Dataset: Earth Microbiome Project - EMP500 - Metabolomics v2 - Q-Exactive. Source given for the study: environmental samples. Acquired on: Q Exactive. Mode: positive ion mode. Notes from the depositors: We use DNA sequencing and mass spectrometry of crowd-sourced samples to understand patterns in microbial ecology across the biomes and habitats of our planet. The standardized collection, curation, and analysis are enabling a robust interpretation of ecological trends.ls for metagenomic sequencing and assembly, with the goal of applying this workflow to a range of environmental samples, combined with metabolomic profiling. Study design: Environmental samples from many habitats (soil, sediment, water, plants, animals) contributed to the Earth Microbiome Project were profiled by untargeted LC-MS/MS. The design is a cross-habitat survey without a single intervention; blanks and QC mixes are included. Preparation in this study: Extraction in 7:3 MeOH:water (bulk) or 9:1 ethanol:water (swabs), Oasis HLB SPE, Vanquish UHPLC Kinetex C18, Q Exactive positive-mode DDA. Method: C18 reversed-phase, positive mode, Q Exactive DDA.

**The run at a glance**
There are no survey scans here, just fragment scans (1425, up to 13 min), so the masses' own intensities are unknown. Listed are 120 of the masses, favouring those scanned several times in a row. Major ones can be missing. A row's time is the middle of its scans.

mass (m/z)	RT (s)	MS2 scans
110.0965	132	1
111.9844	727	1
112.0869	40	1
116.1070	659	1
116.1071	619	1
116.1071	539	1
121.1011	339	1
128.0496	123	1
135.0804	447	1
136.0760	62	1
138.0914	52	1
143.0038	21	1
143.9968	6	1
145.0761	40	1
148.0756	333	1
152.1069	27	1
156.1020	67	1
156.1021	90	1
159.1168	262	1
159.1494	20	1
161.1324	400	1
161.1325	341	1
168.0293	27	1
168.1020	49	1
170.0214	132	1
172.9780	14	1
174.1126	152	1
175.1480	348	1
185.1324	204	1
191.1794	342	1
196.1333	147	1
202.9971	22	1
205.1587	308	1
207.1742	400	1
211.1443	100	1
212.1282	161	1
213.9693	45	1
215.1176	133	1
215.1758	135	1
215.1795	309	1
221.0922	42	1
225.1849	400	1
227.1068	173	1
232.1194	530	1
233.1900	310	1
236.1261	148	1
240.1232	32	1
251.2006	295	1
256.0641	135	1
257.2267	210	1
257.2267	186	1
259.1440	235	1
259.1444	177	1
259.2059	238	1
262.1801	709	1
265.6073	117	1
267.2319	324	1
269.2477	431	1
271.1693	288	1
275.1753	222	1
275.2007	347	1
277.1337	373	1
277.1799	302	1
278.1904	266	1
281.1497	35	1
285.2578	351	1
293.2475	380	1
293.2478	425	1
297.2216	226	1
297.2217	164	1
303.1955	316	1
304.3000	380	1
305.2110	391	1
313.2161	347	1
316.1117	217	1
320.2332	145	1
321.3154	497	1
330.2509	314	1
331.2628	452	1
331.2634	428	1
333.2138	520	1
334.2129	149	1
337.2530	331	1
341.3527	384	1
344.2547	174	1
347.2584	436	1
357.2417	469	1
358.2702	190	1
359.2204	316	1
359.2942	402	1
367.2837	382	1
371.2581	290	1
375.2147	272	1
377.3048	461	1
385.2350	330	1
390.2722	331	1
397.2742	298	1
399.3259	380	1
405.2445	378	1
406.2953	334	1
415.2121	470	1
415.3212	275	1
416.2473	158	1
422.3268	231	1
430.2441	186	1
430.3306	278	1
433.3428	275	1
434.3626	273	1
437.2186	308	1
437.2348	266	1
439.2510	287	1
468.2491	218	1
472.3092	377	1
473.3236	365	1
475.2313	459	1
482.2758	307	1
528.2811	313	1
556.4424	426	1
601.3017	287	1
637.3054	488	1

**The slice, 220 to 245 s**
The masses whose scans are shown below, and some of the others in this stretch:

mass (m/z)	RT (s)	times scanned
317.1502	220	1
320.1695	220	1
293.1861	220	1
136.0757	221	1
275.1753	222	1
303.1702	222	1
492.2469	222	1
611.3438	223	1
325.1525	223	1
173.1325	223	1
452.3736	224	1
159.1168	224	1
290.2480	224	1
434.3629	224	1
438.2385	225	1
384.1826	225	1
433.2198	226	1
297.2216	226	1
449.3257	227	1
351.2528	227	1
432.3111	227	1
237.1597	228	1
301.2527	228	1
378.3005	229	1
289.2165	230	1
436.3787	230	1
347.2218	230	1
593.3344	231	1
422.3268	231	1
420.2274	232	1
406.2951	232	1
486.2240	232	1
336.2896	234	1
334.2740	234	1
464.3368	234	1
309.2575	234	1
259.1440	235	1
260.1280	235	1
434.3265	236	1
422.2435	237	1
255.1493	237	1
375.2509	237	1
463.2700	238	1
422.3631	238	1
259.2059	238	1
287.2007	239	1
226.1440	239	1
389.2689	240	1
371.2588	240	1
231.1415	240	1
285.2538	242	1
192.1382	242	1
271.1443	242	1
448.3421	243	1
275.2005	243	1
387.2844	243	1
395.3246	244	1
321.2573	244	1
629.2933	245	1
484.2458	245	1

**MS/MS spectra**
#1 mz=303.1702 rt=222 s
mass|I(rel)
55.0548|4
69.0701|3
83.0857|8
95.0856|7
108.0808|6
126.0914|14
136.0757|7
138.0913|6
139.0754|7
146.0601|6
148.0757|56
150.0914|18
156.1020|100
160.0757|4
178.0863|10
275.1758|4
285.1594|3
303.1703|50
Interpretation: Ion formula probably C17H23N2O3+. Confidence 0.80.
Annotated peaks:
  303.1703: C17H23N2O3+ (precursor)
  178.0863: C10H12NO2+
  156.1020: C8H14NO2+
  150.0914: C9H12NO+
  148.0757: C9H10NO+
  146.0601: C9H8NO+
  139.0754: C8H11O2+
  138.0913: C8H12NO+
  136.0757: C8H10NO+
  126.0914: C7H12NO+
  108.0808: C7H10N+
  95.0856: C7H11+
  83.0857: C6H11+

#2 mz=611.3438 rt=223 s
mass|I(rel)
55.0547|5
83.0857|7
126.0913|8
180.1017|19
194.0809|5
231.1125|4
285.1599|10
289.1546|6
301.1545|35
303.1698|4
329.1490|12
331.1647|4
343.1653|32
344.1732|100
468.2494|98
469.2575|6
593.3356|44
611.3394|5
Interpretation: Likely formula C33H46N4O7 ([M+H]+, ion C33H47N4O7+). Confidence 0.96.
Annotated peaks:
  611.3394: C33H47N4O7+ (precursor)
  468.2494: C26H34N3O5+
  344.1732: C19H24N2O4+•
  343.1653: C19H23N2O4+
  331.1647: C18H23N2O4+
  329.1490: C18H21N2O4+
  301.1545: C17H21N2O3+
  289.1546: C16H21N2O3+
  285.1599: C17H21N2O2+
  231.1125: C13H15N2O2+
  194.0809: C10H12NO3+
  180.1017: C10H14NO2+
  126.0913: C7H12NO+
  83.0857: C6H11+
  55.0547: C4H7+

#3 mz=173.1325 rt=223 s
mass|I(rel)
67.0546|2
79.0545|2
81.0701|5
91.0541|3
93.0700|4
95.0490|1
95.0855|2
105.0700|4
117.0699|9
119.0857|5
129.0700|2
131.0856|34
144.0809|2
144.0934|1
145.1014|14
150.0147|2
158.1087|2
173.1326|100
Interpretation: Composition C13H17+; not identified further. Confidence 0.99.
Annotated peaks:
  173.1326: C13H17+ (precursor)
  131.0856: C10H11+ (loss of C3H6)
  129.0700: C10H9+ (loss of C3H8)
  119.0857: C9H11+ (loss of C4H6)
  117.0699: C9H9+ (loss of C4H8)
  105.0700: C8H9+ (loss of C5H8)
  95.0855: C7H11+ (loss of C6H6)
  93.0700: C7H9+ (loss of C6H8)
  91.0541: C7H7+ (loss of C6H10)
  81.0701: C6H9+ (loss of C7H8)
  79.0545: C6H7+ (loss of C7H10)
  67.0546: C5H7+

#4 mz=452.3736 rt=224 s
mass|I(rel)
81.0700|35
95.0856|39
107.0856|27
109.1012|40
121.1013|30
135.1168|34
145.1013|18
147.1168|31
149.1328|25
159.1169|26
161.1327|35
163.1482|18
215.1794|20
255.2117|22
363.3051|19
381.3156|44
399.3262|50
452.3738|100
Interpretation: Likely formula C27H46O4 ([M+NH4]+, ion C27H50NO4+). Confidence 0.97. Class: Steroids and steroid derivatives.
Annotated peaks:
  452.3738: C27H50NO4+ (precursor)
  399.3262: C27H43O2+ (loss of 2 H2O + NH3)
  381.3156: C27H41O+
  363.3051: C27H39+
  215.1794: C16H23+
  163.1482: C12H19+
  161.1327: C12H17+
  159.1169: C12H15+
  149.1328: C11H17+
  109.1012: C8H13+
  107.0856: C8H11+
  95.0856: C7H11+
  81.0700: C6H9+

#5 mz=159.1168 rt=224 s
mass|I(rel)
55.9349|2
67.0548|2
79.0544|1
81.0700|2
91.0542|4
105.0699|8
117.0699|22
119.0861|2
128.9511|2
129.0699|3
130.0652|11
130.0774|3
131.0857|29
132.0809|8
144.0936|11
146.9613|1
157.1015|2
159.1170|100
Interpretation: Composition C12H15+; not identified further. Confidence 1.00.
Annotated peaks:
  159.1170: C12H15+ (precursor)
  144.0936: C11H12+•
  131.0857: C10H11+ (loss of C2H4)
  129.0699: C10H9+ (loss of C2H6)
  119.0861: C9H11+ (loss of C3H4)
  117.0699: C9H9+ (loss of C3H6)
  105.0699: C8H9+ (loss of C4H6)
  91.0542: C7H7+ (loss of C5H8)
  81.0700: C6H9+ (loss of C6H6)
  79.0544: C6H7+ (loss of C6H8)
  67.0548: C5H7+ (loss of C7H8)

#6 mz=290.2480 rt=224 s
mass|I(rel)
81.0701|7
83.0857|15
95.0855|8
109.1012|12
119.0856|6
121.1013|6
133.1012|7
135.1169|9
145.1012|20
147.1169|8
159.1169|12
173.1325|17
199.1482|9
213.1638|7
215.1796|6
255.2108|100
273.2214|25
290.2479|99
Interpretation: Composition C19H32NO+; not identified further. Confidence 1.00. Class: Steroids and steroid derivatives.
Annotated peaks:
  290.2479: C19H32NO+ (precursor)
  273.2214: C19H29O+ (loss of NH3)
  255.2108: C19H27+ (loss of H2O + NH3)
  215.1796: C16H23+ (loss of C3H9NO)
  213.1638: C16H21+
  173.1325: C13H17+
  159.1169: C12H15+
  119.0856: C9H11+
  109.1012: C8H13+
  95.0855: C7H11+
  83.0857: C6H11+
  81.0701: C6H9+

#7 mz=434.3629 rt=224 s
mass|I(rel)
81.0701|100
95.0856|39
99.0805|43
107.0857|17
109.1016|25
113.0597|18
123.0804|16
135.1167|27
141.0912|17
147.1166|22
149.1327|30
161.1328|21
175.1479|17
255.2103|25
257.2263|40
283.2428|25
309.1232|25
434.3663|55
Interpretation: Ranked ion formulas (unconfirmed): C27H48NO3+ 0.85. Top candidate: [M+H]+ of C27H47NO3. If C27H48NO3+: fragment formulas: 257.2263 C19H29+, 175.1479 C13H19+, 161.1328 C12H17+, 149.1327 C11H17+, 141.0912 C8H13O2+, 123.0804 C8H11O+, 113.0597 C6H9O2+, 109.1016 C8H13+, 107.0857 C8H11+, 99.0805 C6H11O+, 95.0856 C7H11+, 81.0701 C6H9+.

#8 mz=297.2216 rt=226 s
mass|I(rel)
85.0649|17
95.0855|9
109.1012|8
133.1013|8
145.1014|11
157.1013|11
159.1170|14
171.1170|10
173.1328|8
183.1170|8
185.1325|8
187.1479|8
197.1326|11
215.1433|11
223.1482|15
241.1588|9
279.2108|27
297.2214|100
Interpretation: Composition C21H29O+; not identified further. Confidence 0.96. Class: Steroids and steroid derivatives.
Annotated peaks:
  297.2214: C21H29O+ (precursor)
  279.2108: C21H27+ (loss of H2O)
  241.1588: C17H21O+ (loss of C4H8)
  223.1482: C17H19+ (loss of C4H10O)
  215.1433: C15H19O+ (loss of C6H10)
  197.1326: C15H17+
  187.1479: C14H19+
  185.1325: C14H17+
  183.1170: C14H15+
  173.1328: C13H17+
  171.1170: C13H15+
  159.1170: C12H15+
  157.1013: C12H13+
  109.1012: C8H13+
  95.0855: C7H11+
  85.0649: C5H9O+

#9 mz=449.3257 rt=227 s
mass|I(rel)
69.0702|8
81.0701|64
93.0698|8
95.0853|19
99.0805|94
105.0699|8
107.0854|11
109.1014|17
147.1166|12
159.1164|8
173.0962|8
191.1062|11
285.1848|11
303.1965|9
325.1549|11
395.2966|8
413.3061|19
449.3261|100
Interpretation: Composition C27H45O5+; not identified further. Confidence 0.90. Class: Steroids and steroid derivatives.
Chance of each structure for C27H44O5 [M+H]+:
  CC(C(O)CCC(C)(C)O)C1CCC2C3=CC(=O)C4CC(O)C(O)CC4(C)C3CCC21C, p=0.24
  2-Deoxyecdysone, CC(C(O)CCC(C)(C)O)C1CCC2(O)C3=CC(=O)C4CC(O)CCC4(C)C3CCC12C, p=0.07
  not listed, p=0.69
Annotated peaks:
  449.3261: C27H45O5+ (precursor)
  413.3061: C27H41O3+ (loss of 2 H2O)
  303.1965: C19H27O3+
  191.1062: C12H15O2+
  173.0962: C12H13O+
  159.1164: C12H15+
  109.1014: C8H13+
  107.0854: C8H11+
  105.0699: C8H9+
  99.0805: C6H11O+
  95.0853: C7H11+
  93.0698: C7H9+
  81.0701: C6H9+
  69.0702: C5H9+

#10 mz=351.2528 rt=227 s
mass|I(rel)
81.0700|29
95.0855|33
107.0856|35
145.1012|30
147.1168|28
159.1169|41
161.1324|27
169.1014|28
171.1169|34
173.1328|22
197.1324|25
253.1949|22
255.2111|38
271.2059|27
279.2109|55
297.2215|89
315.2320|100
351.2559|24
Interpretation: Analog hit: aphidicolin | CC1(CO)C(O)CCC2(C)C1CCC1CC3CC12CCC3(O)CO | [M+H-H2O]+ | delta +30.0106 | +CH2O. Ion formula C21H35O4+. The scaffold is a hypothesis.
Annotated peaks:
  351.2559: C21H35O4+ (precursor)
  315.2320: C21H31O2+ (loss of 2 H2O)
  297.2215: C21H29O+ (loss of 3 H2O)
  255.2111: C19H27+
  173.1328: C13H17+
  171.1169: C13H15+
  161.1324: C12H17+
  159.1169: C12H15+
  107.0856: C8H11+
  95.0855: C7H11+
  81.0700: C6H9+

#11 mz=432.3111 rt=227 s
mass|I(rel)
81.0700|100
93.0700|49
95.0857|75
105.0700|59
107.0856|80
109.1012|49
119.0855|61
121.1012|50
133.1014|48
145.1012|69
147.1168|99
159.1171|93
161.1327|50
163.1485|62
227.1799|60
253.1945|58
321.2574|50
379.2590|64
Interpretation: Composition C26H42NO4+; not identified further. Confidence 0.97. Class: Steroids and steroid derivatives.
Annotated peaks:
  321.2574: C24H33+
  253.1945: C19H25+
  227.1799: C17H23+
  163.1485: C12H19+
  161.1327: C12H17+
  159.1171: C12H15+
  119.0855: C9H11+
  109.1012: C8H13+
  107.0856: C8H11+
  105.0700: C8H9+
  95.0857: C7H11+
  93.0700: C7H9+
  81.0700: C6H9+

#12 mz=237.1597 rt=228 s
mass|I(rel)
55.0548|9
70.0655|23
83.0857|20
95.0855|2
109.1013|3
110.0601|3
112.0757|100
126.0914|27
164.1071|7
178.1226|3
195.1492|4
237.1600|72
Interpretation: Composition C13H21N2O2+; not identified further. Confidence 0.99.
Annotated peaks:
  237.1600: C13H21N2O2+ (precursor)
  164.1071: C10H14NO+ (loss of C3H7NO)
  126.0914: C7H12NO+
  112.0757: C6H10NO+
  83.0857: C6H11+
  70.0655: C4H8N+
  55.0548: C4H7+

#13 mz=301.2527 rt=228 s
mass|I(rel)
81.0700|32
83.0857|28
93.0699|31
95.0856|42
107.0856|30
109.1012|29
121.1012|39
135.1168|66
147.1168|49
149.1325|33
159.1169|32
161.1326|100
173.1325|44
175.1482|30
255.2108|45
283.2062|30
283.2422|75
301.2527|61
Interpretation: Composition C21H33O+; not identified further. Confidence 1.00. Class: Steroids and steroid derivatives.
Annotated peaks:
  301.2527: C21H33O+ (precursor)
  283.2422: C21H31+ (loss of H2O)
  255.2108: C19H27+ (loss of C2H6O)
  175.1482: C13H19+
  173.1325: C13H17+
  161.1326: C12H17+
  159.1169: C12H15+
  149.1325: C11H17+
  109.1012: C8H13+
  107.0856: C8H11+
  95.0856: C7H11+
  93.0699: C7H9+
  83.0857: C6H11+
  81.0700: C6H9+

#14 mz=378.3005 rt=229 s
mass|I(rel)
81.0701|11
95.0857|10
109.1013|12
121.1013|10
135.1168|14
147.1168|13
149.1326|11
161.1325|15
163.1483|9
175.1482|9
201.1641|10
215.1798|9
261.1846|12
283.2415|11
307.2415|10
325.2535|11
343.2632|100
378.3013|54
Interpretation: Composition C23H40NO3+; not identified further. Confidence 1.00. Class: Steroids and steroid derivatives.
Annotated peaks:
  378.3013: C23H40NO3+ (precursor)
  343.2632: C23H35O2+ (loss of H2O + NH3)
  325.2535: C23H33O+ (loss of 2 H2O + NH3)
  307.2415: C23H31+
  283.2415: C21H31+
  261.1846: C17H25O2+
  215.1798: C16H23+
  201.1641: C15H21+
  175.1482: C13H19+
  163.1483: C12H19+
  161.1325: C12H17+
  149.1326: C11H17+
  109.1013: C8H13+
  95.0857: C7H11+
  81.0701: C6H9+

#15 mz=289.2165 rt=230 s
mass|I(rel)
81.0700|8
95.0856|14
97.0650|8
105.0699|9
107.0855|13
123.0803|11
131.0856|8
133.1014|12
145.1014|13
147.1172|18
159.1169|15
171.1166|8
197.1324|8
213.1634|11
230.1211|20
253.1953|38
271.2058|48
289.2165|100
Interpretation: Composition C19H29O2+; not identified further. Confidence 1.00.
Annotated peaks:
  289.2165: C19H29O2+ (precursor)
  271.2058: C19H27O+ (loss of H2O)
  253.1953: C19H25+ (loss of 2 H2O)
  213.1634: C16H21+ (loss of C3H8O2)
  171.1166: C13H15+
  159.1169: C12H15+
  131.0856: C10H11+
  123.0803: C8H11O+
  107.0855: C8H11+
  105.0699: C8H9+
  97.0650: C6H9O+
  95.0856: C7H11+
  81.0700: C6H9+

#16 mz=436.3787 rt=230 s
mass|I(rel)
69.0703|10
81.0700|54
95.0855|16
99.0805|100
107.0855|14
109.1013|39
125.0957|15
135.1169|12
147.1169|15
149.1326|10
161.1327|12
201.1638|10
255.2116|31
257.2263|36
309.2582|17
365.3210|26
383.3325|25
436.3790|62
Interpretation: Composition C27H50NO3+; not identified further. Confidence 1.00. Class: Steroids and steroid derivatives.
Annotated peaks:
  436.3790: C27H50NO3+ (precursor)
  365.3210: C27H41+
  201.1638: C15H21+
  161.1327: C12H17+
  149.1326: C11H17+
  125.0957: C8H13O+
  109.1013: C8H13+
  107.0855: C8H11+
  99.0805: C6H11O+
  95.0855: C7H11+
  81.0700: C6H9+
  69.0703: C5H9+

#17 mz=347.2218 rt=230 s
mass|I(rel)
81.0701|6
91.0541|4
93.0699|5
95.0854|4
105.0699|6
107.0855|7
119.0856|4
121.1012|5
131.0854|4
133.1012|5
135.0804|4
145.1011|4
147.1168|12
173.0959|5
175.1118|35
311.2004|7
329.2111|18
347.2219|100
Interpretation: Likely formula C21H30O4 ([M+H]+, ion C21H31O4+). Confidence 0.91. Class: Steroids and steroid derivatives.
Annotated peaks:
  347.2219: C21H31O4+ (precursor)
  329.2111: C21H29O3+ (loss of H2O)
  311.2004: C21H27O2+ (loss of 2 H2O)
  175.1118: C12H15O+
  173.0959: C12H13O+
  135.0804: C9H11O+
  131.0854: C10H11+
  119.0856: C9H11+
  107.0855: C8H11+
  105.0699: C8H9+
  95.0854: C7H11+
  93.0699: C7H9+
  91.0541: C7H7+
  81.0701: C6H9+

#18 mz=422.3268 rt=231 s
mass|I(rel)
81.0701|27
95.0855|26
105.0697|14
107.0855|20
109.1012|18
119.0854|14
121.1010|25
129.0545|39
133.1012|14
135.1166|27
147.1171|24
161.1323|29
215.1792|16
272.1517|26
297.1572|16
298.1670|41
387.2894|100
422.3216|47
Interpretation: Likely formula C25H40O4 ([M+NH4]+, ion C25H44NO4+). Confidence 0.91. Class: Steroids and steroid derivatives.
Annotated peaks:
  422.3216: C25H44NO4+ (precursor)
  387.2894: C25H39O3+ (loss of H2O + NH3)
  215.1792: C16H23+
  161.1323: C12H17+
  129.0545: C6H9O3+
  119.0854: C9H11+
  109.1012: C8H13+
  107.0855: C8H11+
  105.0697: C8H9+
  95.0855: C7H11+
  81.0701: C6H9+

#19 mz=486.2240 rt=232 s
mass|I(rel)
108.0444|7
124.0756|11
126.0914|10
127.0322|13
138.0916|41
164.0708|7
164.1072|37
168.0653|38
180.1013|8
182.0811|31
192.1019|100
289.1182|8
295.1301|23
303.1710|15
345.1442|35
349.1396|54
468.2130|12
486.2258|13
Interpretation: Likely formula C25H31N3O7 ([M+H]+, ion C25H32N3O7+). Confidence 0.76.
Annotated peaks:
  486.2258: C25H32N3O7+ (precursor)
  468.2130: C25H30N3O6+ (loss of H2O)
  349.1396: C17H21N2O6+
  345.1442: C18H21N2O5+
  303.1710: C17H23N2O3+
  289.1182: C15H17N2O4+
  192.1019: C11H14NO2+
  182.0811: C9H12NO3+
  180.1013: C10H14NO2+
  168.0653: C8H10NO3+
  164.1072: C10H14NO+
  164.0708: C9H10NO2+
  138.0916: C8H12NO+
  126.0914: C7H12NO+
  124.0756: C7H10NO+
  108.0444: C6H6NO+

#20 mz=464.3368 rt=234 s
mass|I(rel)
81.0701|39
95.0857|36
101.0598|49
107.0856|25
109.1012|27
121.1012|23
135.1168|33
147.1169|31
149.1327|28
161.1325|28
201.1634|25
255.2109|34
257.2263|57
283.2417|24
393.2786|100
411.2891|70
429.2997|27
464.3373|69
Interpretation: Ion formula probably C27H46NO5+. Confidence 0.84.
Annotated peaks:
  464.3373: C27H46NO5+ (precursor)
  429.2997: C27H41O4+ (loss of H2O + NH3)
  411.2891: C27H39O3+ (loss of 2 H2O + NH3)
  393.2786: C27H37O2+
  283.2417: C21H31+
  257.2263: C19H29+
  255.2109: C19H27+
  201.1634: C15H21+
  161.1325: C12H17+
  149.1327: C11H17+
  109.1012: C8H13+
  107.0856: C8H11+
  101.0598: C5H9O2+
  95.0857: C7H11+
  81.0701: C6H9+

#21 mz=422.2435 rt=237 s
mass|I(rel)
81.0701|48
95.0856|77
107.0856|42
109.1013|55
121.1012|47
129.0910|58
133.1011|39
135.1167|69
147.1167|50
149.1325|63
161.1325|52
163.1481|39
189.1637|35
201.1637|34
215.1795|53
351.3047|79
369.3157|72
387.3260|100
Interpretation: Low-mass fragments fit 163.1481 C12H19+, 161.1325 C12H17+, 149.1325 C11H17+, 129.0910 C7H13O2+, 109.1013 C8H13+, 107.0856 C8H11+, 95.0856 C7H11+, 81.0701 C6H9+.

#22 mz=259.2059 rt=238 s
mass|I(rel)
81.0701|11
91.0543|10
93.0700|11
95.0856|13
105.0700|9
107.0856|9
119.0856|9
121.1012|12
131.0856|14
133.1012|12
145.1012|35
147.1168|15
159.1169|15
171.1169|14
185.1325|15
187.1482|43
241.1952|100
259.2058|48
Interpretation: Composition C18H27O+; not identified further. Confidence 1.00.
Annotated peaks:
  259.2058: C18H27O+ (precursor)
  241.1952: C18H25+ (loss of H2O)
  187.1482: C14H19+ (loss of C4H8O)
  185.1325: C14H17+ (loss of C4H10O)
  171.1169: C13H15+ (loss of C5H12O)
  159.1169: C12H15+
  131.0856: C10H11+
  119.0856: C9H11+
  107.0856: C8H11+
  105.0700: C8H9+
  95.0856: C7H11+
  93.0700: C7H9+
  91.0543: C7H7+
  81.0701: C6H9+

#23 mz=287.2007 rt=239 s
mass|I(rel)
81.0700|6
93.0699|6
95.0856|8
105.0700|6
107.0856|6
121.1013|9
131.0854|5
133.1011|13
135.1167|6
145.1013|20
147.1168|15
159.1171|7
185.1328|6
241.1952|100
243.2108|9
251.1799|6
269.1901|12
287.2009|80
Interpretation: Composition C19H27O2+; not identified further. Confidence 1.00.
Annotated peaks:
  287.2009: C19H27O2+ (precursor)
  269.1901: C19H25O+ (loss of H2O)
  251.1799: C19H23+ (loss of 2 H2O)
  243.2108: C18H27+ (loss of CO2)
  241.1952: C18H25+ (loss of CH2O2)
  185.1328: C14H17+
  159.1171: C12H15+
  131.0854: C10H11+
  107.0856: C8H11+
  105.0700: C8H9+
  95.0856: C7H11+
  93.0699: C7H9+
  81.0700: C6H9+

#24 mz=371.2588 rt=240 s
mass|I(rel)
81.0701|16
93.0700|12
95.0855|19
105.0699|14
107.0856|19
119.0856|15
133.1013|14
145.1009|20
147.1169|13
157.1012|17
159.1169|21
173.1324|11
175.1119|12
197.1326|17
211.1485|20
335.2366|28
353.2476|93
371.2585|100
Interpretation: Composition C24H35O3+; not identified further. Confidence 1.00. Class: Steroids and steroid derivatives.
Annotated peaks:
  371.2585: C24H35O3+ (precursor)
  353.2476: C24H33O2+ (loss of H2O)
  335.2366: C24H31O+ (loss of 2 H2O)
  211.1485: C16H19+
  197.1326: C15H17+
  175.1119: C12H15O+
  173.1324: C13H17+
  159.1169: C12H15+
  157.1012: C12H13+
  119.0856: C9H11+
  107.0856: C8H11+
  105.0699: C8H9+
  95.0855: C7H11+
  93.0700: C7H9+
  81.0701: C6H9+

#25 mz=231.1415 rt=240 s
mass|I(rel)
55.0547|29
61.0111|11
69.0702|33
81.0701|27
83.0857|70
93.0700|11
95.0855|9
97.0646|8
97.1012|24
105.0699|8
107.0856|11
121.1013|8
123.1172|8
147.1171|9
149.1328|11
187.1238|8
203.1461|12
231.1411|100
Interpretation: Composition C12H23O2S+; not identified further. Confidence 1.00.
Annotated peaks:
  231.1411: C12H23O2S+ (precursor)
  203.1461: C11H23OS+ (loss of CO)
  149.1328: C11H17+
  123.1172: C9H15+
  107.0856: C8H11+
  105.0699: C8H9+
  97.1012: C7H13+
  97.0646: C6H9O+
  95.0855: C7H11+
  93.0700: C7H9+
  83.0857: C6H11+
  81.0701: C6H9+
  69.0702: C5H9+
  61.0111: C2H5S+
  55.0547: C4H7+

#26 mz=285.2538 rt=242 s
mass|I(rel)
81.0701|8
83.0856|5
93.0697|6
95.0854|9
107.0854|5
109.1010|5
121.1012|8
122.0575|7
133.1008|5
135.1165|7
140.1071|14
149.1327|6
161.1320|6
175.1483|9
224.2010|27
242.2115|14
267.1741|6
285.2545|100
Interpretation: Low-mass fragments fit 149.1327 C11H17+, 140.1071 C8H14NO+, 109.1010 C8H13+, 107.0854 C8H11+, 95.0854 C7H11+, 93.0697 C7H9+, 83.0856 C6H11+, 81.0701 C6H9+. Ranked ion formulas (unconfirmed): C16H33N2O2+ 0.48.

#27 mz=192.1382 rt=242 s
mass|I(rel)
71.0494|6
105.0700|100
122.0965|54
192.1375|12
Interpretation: Likely formula C12H17NO ([M+H]+, ion C12H18NO+). Confidence 0.97.
Annotated peaks:
  192.1375: C12H18NO+ (precursor)
  122.0965: C8H12N+ (loss of C4H6O)
  105.0700: C8H9+ (loss of C4H9NO)
  71.0494: C4H7O+

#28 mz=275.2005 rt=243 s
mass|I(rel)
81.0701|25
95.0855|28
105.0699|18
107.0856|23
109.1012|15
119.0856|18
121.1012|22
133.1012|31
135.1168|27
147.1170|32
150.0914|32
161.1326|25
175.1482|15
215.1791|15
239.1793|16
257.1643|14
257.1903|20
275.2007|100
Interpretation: Composition C18H27O2+; not identified further. Confidence 1.00. Class: Fatty Acyls.
Annotated peaks:
  275.2007: C18H27O2+ (precursor)
  257.1903: C18H25O+ (loss of H2O)
  239.1793: C18H23+ (loss of 2 H2O)
  215.1791: C16H23+ (loss of C2H4O2)
  175.1482: C13H19+
  161.1326: C12H17+
  119.0856: C9H11+
  109.1012: C8H13+
  107.0856: C8H11+
  105.0699: C8H9+
  95.0855: C7H11+
  81.0701: C6H9+

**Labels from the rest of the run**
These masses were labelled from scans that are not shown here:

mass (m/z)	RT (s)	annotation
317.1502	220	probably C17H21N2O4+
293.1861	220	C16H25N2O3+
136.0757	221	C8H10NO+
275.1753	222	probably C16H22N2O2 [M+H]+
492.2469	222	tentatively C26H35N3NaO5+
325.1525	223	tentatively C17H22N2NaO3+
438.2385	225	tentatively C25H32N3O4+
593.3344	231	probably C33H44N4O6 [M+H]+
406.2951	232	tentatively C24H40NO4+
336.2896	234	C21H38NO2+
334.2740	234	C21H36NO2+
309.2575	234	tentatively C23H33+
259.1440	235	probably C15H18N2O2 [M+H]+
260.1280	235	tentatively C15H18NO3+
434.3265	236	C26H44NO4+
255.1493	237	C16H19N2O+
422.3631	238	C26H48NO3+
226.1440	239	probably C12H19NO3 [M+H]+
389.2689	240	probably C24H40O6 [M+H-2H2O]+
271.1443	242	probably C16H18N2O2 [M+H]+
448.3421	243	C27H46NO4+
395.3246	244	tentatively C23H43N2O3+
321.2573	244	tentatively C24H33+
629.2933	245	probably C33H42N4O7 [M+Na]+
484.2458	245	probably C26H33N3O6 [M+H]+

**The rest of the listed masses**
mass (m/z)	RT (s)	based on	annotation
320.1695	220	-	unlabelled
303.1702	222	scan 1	tentatively C17H23N2O3+
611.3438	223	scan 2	probably C33H46N4O7 [M+H]+
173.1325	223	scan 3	C13H17+
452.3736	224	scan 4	probably C27H46O4 [M+NH4]+
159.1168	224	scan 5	C12H15+
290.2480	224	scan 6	C19H32NO+
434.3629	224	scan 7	unlabelled
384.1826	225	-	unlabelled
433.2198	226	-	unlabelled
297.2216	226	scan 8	C21H29O+
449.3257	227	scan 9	C27H45O5+
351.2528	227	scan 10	C21H35O4+
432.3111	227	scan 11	C26H42NO4+
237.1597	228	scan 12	C13H21N2O2+
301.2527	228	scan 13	C21H33O+
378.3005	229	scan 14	C23H40NO3+
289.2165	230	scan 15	C19H29O2+
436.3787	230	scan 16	C27H50NO3+
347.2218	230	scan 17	probably C21H30O4 [M+H]+
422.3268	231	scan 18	probably C25H40O4 [M+NH4]+
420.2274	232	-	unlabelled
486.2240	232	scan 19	probably C25H31N3O7 [M+H]+
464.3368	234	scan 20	tentatively C27H46NO5+
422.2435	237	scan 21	unlabelled
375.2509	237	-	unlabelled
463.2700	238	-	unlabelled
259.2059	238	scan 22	C18H27O+
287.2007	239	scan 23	C19H27O2+
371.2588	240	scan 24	C24H35O3+
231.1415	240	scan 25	C12H23O2S+
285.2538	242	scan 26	unlabelled
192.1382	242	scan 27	probably C12H17NO [M+H]+
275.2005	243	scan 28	C18H27O2+
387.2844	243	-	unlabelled